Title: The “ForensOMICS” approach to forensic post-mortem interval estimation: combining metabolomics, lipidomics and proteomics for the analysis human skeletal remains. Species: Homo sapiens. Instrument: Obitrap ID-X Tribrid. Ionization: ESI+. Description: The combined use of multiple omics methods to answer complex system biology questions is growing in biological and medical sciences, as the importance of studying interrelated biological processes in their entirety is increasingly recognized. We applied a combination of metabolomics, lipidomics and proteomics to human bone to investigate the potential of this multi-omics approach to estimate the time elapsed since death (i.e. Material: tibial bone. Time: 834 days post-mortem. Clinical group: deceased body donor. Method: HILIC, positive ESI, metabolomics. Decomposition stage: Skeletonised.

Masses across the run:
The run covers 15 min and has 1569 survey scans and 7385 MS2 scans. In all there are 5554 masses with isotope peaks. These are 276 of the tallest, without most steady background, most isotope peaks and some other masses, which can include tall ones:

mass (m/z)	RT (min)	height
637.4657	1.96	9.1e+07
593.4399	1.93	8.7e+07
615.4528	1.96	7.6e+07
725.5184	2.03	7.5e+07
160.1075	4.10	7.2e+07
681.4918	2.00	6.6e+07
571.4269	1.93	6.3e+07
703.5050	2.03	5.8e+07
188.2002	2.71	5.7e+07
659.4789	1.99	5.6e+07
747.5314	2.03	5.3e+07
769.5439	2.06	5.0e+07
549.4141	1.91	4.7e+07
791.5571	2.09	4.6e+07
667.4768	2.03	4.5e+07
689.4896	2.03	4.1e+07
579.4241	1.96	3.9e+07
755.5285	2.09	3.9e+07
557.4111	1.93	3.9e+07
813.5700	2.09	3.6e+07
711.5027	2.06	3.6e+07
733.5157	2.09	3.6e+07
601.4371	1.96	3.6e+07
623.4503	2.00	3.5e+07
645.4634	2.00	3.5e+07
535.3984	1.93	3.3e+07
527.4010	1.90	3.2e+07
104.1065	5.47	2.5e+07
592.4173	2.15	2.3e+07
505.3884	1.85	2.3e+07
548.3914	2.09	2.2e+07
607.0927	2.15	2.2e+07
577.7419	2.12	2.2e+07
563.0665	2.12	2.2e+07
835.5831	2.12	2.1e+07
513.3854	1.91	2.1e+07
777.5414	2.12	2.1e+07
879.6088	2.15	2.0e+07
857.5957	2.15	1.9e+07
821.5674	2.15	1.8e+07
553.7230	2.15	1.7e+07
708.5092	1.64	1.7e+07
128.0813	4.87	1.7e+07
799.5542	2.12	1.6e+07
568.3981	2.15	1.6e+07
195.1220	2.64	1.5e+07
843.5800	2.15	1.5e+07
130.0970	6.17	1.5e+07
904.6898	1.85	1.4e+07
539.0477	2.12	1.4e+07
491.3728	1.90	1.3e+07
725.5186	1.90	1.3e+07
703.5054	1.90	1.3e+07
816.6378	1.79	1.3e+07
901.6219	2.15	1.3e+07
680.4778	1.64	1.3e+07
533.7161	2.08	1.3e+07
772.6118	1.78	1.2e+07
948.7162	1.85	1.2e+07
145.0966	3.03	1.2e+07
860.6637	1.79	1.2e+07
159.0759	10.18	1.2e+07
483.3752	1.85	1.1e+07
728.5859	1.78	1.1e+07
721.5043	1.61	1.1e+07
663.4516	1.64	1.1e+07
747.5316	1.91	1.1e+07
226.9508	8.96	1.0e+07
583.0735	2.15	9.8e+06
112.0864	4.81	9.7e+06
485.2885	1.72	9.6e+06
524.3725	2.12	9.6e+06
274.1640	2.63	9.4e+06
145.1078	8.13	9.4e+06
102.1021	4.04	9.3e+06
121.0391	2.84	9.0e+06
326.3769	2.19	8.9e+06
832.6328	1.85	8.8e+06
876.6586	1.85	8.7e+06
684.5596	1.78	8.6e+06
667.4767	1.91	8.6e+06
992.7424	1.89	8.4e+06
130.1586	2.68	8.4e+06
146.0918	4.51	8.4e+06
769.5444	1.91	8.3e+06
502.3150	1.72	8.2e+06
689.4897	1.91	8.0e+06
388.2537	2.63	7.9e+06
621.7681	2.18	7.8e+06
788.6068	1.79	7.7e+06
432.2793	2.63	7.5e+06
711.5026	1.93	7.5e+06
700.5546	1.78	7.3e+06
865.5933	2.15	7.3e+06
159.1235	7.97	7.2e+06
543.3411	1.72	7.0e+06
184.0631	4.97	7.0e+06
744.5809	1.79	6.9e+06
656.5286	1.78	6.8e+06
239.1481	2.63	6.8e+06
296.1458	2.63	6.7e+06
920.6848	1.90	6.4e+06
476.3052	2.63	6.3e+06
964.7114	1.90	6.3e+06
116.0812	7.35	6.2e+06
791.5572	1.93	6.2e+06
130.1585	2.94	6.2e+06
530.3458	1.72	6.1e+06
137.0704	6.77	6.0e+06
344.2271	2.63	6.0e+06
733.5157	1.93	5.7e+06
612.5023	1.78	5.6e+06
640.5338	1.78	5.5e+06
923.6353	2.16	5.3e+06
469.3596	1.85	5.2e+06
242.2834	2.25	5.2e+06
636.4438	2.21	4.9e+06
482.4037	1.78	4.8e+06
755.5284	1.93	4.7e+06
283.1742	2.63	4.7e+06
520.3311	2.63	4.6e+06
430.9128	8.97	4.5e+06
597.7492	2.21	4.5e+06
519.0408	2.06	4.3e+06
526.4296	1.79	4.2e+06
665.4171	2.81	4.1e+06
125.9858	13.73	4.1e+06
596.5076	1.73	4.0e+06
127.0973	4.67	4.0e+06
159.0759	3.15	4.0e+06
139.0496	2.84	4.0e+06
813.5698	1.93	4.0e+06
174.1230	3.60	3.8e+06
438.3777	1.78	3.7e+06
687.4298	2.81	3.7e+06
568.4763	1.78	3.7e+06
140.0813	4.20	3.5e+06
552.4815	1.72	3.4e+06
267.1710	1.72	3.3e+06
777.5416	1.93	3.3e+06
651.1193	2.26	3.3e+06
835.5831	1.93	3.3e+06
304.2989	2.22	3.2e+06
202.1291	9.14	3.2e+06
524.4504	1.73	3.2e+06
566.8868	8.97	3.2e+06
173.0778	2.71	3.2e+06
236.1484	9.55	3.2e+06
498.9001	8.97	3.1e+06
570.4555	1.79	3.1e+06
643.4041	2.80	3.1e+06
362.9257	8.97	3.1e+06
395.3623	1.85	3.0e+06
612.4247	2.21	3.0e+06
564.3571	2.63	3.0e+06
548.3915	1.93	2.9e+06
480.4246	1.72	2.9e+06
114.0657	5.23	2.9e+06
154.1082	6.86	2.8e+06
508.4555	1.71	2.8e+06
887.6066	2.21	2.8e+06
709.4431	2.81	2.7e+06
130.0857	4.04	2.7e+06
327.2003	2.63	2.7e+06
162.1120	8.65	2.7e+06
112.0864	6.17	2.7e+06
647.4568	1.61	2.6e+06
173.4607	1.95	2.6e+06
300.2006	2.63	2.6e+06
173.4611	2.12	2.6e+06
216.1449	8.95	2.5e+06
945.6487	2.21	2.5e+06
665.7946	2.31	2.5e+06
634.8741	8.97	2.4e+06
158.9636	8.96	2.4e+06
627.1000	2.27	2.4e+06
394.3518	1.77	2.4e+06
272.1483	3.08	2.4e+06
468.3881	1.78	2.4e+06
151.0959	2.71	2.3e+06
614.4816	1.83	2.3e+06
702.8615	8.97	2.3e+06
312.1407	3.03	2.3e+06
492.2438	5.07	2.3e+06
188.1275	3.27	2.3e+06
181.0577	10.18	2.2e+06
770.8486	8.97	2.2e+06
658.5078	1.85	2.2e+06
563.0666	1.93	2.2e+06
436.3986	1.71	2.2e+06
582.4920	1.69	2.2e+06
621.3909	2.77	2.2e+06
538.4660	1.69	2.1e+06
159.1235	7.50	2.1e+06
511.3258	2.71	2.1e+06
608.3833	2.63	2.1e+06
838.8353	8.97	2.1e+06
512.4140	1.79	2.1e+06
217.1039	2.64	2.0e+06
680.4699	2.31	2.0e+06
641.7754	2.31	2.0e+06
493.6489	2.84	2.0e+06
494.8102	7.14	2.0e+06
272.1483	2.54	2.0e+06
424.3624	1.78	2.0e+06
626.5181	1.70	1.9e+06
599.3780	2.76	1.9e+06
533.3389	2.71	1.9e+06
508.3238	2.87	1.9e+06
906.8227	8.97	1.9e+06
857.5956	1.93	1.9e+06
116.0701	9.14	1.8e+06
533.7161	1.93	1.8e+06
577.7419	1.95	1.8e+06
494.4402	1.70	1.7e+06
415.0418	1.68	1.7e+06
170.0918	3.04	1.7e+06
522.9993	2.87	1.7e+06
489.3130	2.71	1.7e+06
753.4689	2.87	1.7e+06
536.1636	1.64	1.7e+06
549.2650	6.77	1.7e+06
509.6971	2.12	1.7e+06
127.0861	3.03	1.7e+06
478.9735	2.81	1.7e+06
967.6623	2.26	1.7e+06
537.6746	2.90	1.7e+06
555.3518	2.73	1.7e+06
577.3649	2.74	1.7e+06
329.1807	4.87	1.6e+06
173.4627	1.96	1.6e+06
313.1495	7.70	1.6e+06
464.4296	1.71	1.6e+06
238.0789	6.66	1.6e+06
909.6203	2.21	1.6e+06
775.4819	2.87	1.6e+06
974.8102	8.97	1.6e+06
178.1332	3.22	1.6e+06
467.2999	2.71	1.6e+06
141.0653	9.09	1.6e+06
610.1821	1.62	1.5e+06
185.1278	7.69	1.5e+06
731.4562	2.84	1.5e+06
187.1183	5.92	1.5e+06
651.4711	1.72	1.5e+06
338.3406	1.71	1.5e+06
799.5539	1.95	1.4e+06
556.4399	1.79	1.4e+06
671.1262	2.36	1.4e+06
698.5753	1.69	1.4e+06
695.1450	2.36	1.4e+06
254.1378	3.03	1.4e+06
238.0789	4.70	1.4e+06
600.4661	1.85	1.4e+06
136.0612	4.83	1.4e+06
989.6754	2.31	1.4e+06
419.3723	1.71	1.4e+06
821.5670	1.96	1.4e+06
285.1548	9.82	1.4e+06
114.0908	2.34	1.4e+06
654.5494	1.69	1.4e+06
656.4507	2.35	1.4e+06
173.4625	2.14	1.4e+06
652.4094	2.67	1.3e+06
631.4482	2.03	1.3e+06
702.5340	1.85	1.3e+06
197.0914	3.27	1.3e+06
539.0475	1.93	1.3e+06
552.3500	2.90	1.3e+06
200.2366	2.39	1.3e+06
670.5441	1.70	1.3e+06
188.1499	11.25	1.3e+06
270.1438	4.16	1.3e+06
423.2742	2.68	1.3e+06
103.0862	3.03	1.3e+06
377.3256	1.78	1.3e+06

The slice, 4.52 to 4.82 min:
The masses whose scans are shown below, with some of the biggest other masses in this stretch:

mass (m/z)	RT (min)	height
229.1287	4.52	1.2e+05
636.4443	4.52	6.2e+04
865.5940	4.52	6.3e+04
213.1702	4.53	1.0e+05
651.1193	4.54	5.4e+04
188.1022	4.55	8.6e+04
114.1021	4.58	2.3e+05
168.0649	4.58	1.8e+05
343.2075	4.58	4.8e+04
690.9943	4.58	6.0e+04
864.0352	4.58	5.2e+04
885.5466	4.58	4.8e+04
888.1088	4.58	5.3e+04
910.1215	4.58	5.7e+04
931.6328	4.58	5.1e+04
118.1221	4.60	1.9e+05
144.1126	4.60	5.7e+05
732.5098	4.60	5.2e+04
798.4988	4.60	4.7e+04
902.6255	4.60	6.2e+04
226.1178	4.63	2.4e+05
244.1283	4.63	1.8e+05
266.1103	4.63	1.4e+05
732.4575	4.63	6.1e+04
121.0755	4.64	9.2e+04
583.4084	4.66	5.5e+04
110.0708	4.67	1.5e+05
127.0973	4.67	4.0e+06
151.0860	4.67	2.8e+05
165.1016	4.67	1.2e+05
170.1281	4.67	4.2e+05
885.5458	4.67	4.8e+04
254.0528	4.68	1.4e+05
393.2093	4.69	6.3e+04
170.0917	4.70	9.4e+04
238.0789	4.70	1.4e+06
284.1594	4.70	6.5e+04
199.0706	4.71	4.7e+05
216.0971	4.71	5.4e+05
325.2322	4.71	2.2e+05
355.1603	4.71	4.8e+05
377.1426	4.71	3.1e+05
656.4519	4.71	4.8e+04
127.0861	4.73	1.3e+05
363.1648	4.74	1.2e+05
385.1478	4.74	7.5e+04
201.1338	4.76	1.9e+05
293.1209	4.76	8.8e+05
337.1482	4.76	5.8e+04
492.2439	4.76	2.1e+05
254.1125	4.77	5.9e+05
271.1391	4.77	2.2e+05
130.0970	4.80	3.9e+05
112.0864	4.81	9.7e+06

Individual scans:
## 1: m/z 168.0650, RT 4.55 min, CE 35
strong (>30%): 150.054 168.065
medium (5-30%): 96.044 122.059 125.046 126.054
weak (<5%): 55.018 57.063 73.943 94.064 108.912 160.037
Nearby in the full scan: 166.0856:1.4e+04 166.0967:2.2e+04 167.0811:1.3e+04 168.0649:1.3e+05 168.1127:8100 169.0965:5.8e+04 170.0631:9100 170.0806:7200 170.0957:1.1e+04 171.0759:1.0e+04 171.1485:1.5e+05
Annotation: C8H10NO3+; most likely C8H9NO3 as [M+H]+. No structure assigned. (p = 0.92). Likely class: Pyridines and derivatives.
Peaks: m/z 168.065 C8H10NO3+ precursor | m/z 150.054 C8H8NO2+ | m/z 126.054 C6H8NO2+ | m/z 125.046 C6H7NO2+• | m/z 122.059 C7H8NO+ | m/z 96.044 C5H6NO+ | m/z 94.064 C6H8N+ | m/z 55.018 C3H3O+

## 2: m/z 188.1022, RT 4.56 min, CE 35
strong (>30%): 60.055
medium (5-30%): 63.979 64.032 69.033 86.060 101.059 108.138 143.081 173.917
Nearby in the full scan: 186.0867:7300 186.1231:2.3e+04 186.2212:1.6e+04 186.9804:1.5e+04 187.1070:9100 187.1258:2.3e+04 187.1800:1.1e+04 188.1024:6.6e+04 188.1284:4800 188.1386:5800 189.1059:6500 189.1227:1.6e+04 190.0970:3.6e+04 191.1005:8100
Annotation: Tentative composition C7H14N3O3+. (p = 0.87).
Peaks: m/z 143.081 C6H11N2O2+ | m/z 101.059 C5H9O2+ | m/z 86.060 C4H8NO+ | m/z 69.033 C4H5O+

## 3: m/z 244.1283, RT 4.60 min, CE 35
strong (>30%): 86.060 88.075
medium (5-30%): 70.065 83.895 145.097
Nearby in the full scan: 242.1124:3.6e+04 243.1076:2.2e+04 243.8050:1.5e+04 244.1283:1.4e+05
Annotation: Ion formula C10H18N3O4+; adduct and structure open. (p = 0.98).
Peaks: m/z 145.097 C6H13N2O2+ | m/z 88.075 C4H10NO+ | m/z 86.060 C4H8NO+ | m/z 70.065 C4H8N+
Possible structures for C10H17N3O4 [M+H]+ (probability): CC(=O)NCC(=O)NCC(=O)N1CCOCC1 (in silico): 0.14 | none of these: 0.86

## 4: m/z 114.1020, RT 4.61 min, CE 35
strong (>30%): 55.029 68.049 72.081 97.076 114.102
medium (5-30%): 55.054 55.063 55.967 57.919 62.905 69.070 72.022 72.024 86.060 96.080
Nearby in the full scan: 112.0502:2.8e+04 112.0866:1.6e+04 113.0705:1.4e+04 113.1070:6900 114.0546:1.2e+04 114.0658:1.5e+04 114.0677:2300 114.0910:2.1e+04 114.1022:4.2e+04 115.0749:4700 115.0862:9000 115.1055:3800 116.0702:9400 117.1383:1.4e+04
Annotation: C5H12N3+; most likely C5H11N3 as [M+H]+. No structure assigned. (p = 0.95).
Peaks: m/z 114.102 C5H12N3+ precursor | m/z 97.076 C5H9N2+ | m/z 72.081 C4H10N+ | m/z 68.049 C4H6N+ | m/z 55.054 C4H7+ | m/z 55.029 C2H3N2+

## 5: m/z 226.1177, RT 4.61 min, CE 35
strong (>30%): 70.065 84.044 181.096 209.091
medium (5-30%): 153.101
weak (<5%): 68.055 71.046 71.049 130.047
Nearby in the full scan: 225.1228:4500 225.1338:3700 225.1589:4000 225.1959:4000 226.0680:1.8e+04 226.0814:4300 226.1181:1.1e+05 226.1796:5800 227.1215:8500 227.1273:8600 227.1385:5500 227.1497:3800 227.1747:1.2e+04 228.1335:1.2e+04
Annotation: C10H16N3O3+; most likely C10H15N3O3 as [M+H]+. No structure assigned. (p = 0.87). Likely class: Carboxylic acids and derivatives.
Peaks: m/z 209.091 C10H13N2O3+ | m/z 181.096 C9H13N2O2+ | m/z 153.101 C8H13N2O+ | m/z 84.044 C4H6NO+ | m/z 70.065 C4H8N+
Possible structures for C10H15N3O3 [M+H]+ (probability): NC(=O)CCC1NC(=O)C2CCCN2C1=O (in silico): 0.20 | NC(=O)C1CCC(=O)N2CCCC2C(=O)N1: 0.04 | NC(=O)C1CCCN1C(=O)C1CCC(=O)N1: 0.03 | none of these: 0.73

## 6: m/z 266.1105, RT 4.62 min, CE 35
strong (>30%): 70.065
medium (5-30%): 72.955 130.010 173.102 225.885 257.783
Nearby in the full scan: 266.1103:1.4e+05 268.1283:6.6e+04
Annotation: Ion formula C10H17N3NaO4+; adduct and structure open. This ion alone may not settle the call. (p = 0.96).
Peaks: m/z 130.010 C2H5NNaO4+ | m/z 70.065 C4H8N+

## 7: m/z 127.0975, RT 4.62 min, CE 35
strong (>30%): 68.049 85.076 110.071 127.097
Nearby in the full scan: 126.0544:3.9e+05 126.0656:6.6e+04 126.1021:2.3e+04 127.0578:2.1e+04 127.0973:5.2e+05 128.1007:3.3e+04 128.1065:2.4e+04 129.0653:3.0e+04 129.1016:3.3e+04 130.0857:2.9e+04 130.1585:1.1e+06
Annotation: C5H11N4+; most likely C5H10N4 as [M+H]+. No structure assigned. (p = 0.87). Likely class: Organonitrogen compounds.
Peaks: m/z 127.097 C5H11N4+ precursor | m/z 110.071 C5H8N3+ | m/z 85.076 C4H9N2+ | m/z 68.049 C4H6N+
Possible structures for C5H10N4 [M+H]+ (probability): 2-(3-cyanopropyl)guanidine, N#CCCCN=C(N)N: 0.49 | 5,6-dihydro-1H-pyridazine-2-carboximidamide, N=C(N)N1C=CCCN1: 0.04 | none of these: 0.47

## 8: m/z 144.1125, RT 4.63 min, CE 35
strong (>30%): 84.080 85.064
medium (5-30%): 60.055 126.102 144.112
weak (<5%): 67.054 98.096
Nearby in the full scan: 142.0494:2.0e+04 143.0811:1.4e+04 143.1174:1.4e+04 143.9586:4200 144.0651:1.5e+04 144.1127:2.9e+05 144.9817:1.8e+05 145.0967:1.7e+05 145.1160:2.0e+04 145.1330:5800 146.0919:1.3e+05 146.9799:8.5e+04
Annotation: C6H14N3O+; most likely C6H13N3O as [M+H]+. No structure assigned. (p = 0.99).
Peaks: m/z 144.112 C6H14N3O+ precursor | m/z 126.102 C6H12N3+ | m/z 85.064 C5H9O+ | m/z 84.080 C5H10N+
Possible structures for C6H13N3O [M+H]+ (probability): 2-(4-oxopentyl)guanidine, CC(=O)CCCN=C(N)N: 0.28 | none of these: 0.72

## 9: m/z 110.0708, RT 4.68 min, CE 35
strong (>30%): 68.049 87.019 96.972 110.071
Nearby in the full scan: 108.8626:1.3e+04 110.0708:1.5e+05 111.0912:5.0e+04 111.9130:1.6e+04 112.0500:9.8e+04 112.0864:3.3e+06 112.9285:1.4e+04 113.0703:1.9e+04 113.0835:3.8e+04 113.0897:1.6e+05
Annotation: Elutes with scan 7, and the two masses fit one molecule, C5H10N4, as [M+H]+ there and [M+H-NH3]+ here. That would make the ion C5H8N3+.
Peaks: m/z 110.071 C5H8N3+ precursor | m/z 68.049 C4H6N+
Possible structures for C5H7N3 [M+H]+ (probability): 2-amino-4-methylpyrimidine, Cc1ccnc(N)n1: 0.15 | none of these: 0.85

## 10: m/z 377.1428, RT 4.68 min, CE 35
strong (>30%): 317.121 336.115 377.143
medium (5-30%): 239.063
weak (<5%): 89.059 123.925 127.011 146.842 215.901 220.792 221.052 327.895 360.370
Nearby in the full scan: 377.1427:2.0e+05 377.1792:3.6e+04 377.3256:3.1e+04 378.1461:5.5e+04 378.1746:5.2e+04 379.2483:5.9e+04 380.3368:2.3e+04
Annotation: Neutral losses: C2H4O2 to 317.121. No confident formula. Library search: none.

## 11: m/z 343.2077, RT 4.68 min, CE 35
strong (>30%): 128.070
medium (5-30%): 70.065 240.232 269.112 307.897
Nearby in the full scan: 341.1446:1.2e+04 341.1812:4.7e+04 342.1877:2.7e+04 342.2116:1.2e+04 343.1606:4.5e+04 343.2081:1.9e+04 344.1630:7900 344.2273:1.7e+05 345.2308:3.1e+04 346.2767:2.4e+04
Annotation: No confident formula. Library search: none. The spectrum may be mixed.

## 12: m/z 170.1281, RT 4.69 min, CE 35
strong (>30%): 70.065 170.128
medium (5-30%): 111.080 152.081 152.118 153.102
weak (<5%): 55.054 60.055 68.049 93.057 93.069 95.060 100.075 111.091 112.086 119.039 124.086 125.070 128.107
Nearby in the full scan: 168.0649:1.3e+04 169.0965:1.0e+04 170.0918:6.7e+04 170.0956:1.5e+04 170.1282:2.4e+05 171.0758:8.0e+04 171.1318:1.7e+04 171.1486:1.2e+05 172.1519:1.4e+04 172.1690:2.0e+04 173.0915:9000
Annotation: Ion formula C8H16N3O+; adduct and structure open. (p = 0.98).
Peaks: m/z 170.128 C8H16N3O+ precursor | m/z 153.102 C8H13N2O+ | m/z 152.118 C8H14N3+ | m/z 128.107 C7H14NO+ | m/z 125.070 C6H9N2O+ | m/z 124.086 C6H10N3+ | m/z 111.080 C7H11O+ | m/z 95.060 C5H7N2+ | m/z 70.065 C4H8N+ | m/z 68.049 C4H6N+

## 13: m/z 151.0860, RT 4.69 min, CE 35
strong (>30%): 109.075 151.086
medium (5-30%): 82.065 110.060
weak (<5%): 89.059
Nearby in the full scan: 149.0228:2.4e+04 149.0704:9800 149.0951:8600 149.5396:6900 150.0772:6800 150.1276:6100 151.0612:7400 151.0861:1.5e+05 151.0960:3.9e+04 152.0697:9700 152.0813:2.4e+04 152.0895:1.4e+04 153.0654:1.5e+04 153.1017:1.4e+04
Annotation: C8H11N2O+; most likely C8H10N2O as [M+H]+. No structure assigned. (p = 0.99).
Peaks: m/z 151.086 C8H11N2O+ precursor | m/z 110.060 C6H8NO+ | m/z 109.075 C6H9N2+ | m/z 82.065 C5H8N+

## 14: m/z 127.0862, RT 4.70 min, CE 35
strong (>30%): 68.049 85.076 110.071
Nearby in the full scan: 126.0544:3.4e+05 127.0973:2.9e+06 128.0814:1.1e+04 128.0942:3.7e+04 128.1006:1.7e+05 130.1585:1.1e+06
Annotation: C6H11N2O+; most likely C6H10N2O as [M+H]+. No structure assigned. (p = 0.72) The spectrum may be mixed.
Peaks: m/z 85.076 C4H9N2+ | m/z 68.049 C4H6N+

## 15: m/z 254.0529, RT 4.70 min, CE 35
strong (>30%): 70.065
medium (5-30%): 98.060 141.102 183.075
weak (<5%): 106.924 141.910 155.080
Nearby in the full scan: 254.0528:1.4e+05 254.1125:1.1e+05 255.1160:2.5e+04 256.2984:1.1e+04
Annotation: C8H13KN3O4+; most likely C8H13N3O4 as [M+K]+. No structure assigned. This ion alone may not settle the call. (p = 0.79).
Peaks: m/z 183.075 C8H11N2O3+ | m/z 155.080 C7H11N2O2+ | m/z 141.102 C7H13N2O+ | m/z 98.060 C5H8NO+ | m/z 70.065 C4H8N+

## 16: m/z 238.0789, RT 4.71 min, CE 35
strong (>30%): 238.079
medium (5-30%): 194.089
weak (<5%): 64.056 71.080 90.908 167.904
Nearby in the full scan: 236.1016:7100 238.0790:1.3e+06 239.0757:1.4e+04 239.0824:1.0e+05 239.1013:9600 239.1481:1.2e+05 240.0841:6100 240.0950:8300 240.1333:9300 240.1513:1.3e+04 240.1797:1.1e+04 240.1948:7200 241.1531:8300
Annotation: Comes out with scan 15, and together they fit one molecule, C8H13N3O4, as [M+K]+ there and [M+Na]+ here. So this ion is probably C8H13N3NaO4+.
Peaks: m/z 238.079 C8H13N3NaO4+ precursor | m/z 194.089 C7H13N3NaO2+

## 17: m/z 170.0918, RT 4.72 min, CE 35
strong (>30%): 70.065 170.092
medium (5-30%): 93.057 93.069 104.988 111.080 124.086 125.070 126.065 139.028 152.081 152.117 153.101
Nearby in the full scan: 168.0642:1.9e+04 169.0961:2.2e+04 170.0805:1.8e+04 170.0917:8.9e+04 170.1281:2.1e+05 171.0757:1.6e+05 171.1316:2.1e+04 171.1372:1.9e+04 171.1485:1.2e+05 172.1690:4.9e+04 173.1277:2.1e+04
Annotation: C7H12N3O2+; most likely C7H11N3O2 as [M+H]+. No structure assigned. (p = 0.77) The spectrum may be mixed.
Peaks: m/z 170.092 C7H12N3O2+ precursor | m/z 152.081 C7H10N3O+ | m/z 126.065 C5H8N3O+ | m/z 125.070 C6H9N2O+ | m/z 124.086 C6H10N3+ | m/z 93.057 C6H7N+• | m/z 70.065 C4H8N+

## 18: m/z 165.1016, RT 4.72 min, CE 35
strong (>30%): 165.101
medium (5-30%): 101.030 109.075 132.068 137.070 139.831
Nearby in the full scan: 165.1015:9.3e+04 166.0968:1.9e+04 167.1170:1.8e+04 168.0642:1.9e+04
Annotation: C9H13N2O+; most likely C9H12N2O as [M+H]+. No structure assigned. (p = 0.81).
Peaks: m/z 165.101 C9H13N2O+ precursor | m/z 137.070 C7H9N2O+ | m/z 132.068 C8H8N2+• | m/z 109.075 C6H9N2+
Possible structures for C9H12N2O [M+H]+ (probability): Cc1c(N)c2c([nH]c1=O)CCC2: 0.07 | Cc1cnc(C2OC2C)c(C)n1 (in silico): 0.04 | none of these: 0.89

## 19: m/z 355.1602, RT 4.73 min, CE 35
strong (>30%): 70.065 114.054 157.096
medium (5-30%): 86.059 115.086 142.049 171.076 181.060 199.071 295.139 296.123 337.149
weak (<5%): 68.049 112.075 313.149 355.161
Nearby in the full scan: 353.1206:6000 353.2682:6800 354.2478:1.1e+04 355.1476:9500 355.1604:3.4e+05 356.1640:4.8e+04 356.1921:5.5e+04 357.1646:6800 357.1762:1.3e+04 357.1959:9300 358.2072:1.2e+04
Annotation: Tentative composition C15H23N4O6+. (p = 0.50).
Peaks: m/z 355.161 C15H23N4O6+ precursor | m/z 337.149 C15H21N4O5+ | m/z 313.149 C13H21N4O5+ | m/z 296.123 C13H18N3O5+ | m/z 295.139 C13H19N4O4+ | m/z 199.071 C8H11N2O4+ | m/z 181.060 C8H9N2O3+ | m/z 171.076 C7H11N2O3+ | m/z 157.096 C7H13N2O2+ | m/z 142.049 C6H8NO3+ | m/z 115.086 C5H11N2O+ | m/z 114.054 C5H8NO2+ | m/z 112.075 C6H10NO+ | m/z 86.059 C4H8NO+ | m/z 70.065 C4H8N+ | m/z 68.049 C4H6N+

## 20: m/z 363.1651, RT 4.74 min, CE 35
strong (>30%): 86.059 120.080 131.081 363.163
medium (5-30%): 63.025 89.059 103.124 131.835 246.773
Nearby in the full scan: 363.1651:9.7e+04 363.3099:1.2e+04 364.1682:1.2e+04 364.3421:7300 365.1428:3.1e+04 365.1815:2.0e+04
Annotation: C17H23N4O5+; most likely C17H22N4O5 as [M+H]+. No structure assigned. (p = 0.75).
Peaks: m/z 363.163 C17H23N4O5+ precursor | m/z 131.081 C5H11N2O2+ | m/z 120.080 C8H10N+ | m/z 86.059 C4H8NO+
Possible structures for C17H22N4O5 [M+H]+ (probability): NC(=O)C1CC(O)CN1C(=O)C(Cc1ccccc1)NC(=O)CNC=O (in silico): 0.14 | none of these: 0.86

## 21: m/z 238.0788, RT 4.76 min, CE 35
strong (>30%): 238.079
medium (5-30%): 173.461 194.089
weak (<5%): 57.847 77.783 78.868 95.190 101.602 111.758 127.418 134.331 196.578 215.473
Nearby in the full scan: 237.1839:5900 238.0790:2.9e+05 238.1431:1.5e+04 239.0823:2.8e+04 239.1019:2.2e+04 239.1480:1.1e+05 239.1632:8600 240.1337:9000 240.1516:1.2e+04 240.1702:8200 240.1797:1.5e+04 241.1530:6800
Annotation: Elutes with scan 15, and together they fit one molecule, C8H13N3O4, as [M+K]+ there and [M+Na]+ here. The ion is then C8H13N3NaO4+.

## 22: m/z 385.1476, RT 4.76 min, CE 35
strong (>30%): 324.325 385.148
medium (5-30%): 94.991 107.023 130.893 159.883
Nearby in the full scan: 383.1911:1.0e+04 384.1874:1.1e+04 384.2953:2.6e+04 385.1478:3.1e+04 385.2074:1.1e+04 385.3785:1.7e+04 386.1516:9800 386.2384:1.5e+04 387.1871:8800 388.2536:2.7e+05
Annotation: Tentative composition C17H22N4NaO5+. This ion alone may not settle the call. Much of the strong signal is not assigned to this ion.

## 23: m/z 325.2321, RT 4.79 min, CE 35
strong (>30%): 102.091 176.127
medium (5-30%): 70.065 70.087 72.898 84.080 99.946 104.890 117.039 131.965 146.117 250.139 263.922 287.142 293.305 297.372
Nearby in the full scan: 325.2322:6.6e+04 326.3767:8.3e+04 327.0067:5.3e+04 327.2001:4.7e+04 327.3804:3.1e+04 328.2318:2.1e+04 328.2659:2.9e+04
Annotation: Tentative formulas, best first: C14H33N2O6+ 0.11. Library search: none.

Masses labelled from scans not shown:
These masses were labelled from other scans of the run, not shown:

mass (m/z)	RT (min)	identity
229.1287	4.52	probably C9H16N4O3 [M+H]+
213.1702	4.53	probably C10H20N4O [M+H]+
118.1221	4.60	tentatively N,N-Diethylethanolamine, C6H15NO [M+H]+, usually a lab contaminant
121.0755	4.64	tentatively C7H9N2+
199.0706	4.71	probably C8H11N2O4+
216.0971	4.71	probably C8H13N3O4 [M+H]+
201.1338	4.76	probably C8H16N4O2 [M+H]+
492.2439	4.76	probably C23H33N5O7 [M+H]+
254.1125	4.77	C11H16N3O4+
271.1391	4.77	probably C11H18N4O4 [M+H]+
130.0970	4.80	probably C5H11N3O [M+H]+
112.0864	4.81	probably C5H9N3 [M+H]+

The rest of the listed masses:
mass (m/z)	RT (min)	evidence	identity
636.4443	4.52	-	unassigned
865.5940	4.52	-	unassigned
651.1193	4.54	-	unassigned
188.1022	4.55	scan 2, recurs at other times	tentatively C7H14N3O3+ (perhaps background, or a peak's tail)
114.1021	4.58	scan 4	probably C5H11N3 [M+H]+
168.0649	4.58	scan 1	probably C8H9NO3 [M+H]+
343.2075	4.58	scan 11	unassigned
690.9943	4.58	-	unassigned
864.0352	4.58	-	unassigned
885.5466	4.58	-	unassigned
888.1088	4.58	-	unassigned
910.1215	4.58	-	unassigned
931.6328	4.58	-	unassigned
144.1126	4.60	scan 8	probably C6H13N3O [M+H]+
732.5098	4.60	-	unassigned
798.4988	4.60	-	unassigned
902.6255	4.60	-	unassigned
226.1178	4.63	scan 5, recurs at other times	probably C10H15N3O3 [M+H]+ (perhaps background, or a peak's tail)
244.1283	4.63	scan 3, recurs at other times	C10H18N3O4+ (perhaps background, or a peak's tail)
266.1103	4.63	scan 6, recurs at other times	probably C10H17N3NaO4+ (perhaps background, or a peak's tail)
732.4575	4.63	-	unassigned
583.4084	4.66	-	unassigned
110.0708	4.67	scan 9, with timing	probably [M+H-NH3]+ of the molecule that gives 127.0973 (C5H10N4)
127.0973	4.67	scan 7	probably C5H10N4 [M+H]+
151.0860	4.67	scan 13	probably C8H10N2O [M+H]+
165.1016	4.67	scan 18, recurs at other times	probably C9H12N2O [M+H]+ (perhaps background, or a peak's tail)
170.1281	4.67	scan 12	C8H16N3O+
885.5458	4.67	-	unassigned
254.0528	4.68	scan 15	probably C8H13N3O4 [M+K]+
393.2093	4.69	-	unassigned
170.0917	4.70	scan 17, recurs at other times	probably C7H11N3O2 [M+H]+ (the spectrum may be mixed) (perhaps background, or a peak's tail)
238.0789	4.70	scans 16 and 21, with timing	probably [M+Na]+ of the molecule that gives 254.0528 (C8H13N3O4)
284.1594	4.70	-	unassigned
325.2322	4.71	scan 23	unassigned
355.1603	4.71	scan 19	tentatively C15H23N4O6+
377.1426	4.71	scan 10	unassigned
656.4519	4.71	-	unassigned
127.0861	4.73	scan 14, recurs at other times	probably C6H10N2O [M+H]+ (the spectrum may be mixed) (perhaps background, or a peak's tail)
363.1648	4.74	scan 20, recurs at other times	probably C17H22N4O5 [M+H]+ (perhaps background, or a peak's tail)
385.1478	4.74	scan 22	tentatively C17H22N4NaO5+ (the spectrum may be mixed)
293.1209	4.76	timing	probably [M+Na]+ of the molecule that gives 271.1391 (C11H18N4O4)
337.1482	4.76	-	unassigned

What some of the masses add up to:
- At 4.67 min, 2 masses probably come from one molecule, C5H10N4: 127.0973 [M+H]+ and 110.0708 [M+H-NH3]+.
- At 4.68 min, 2 masses probably come from one molecule, C8H13N3O4: 254.0528 [M+K]+ and 238.0789 [M+Na]+.
- At 4.77 min, 2 masses probably come from one molecule, C11H18N4O4: 271.1391 [M+H]+ and 293.1209 [M+Na]+.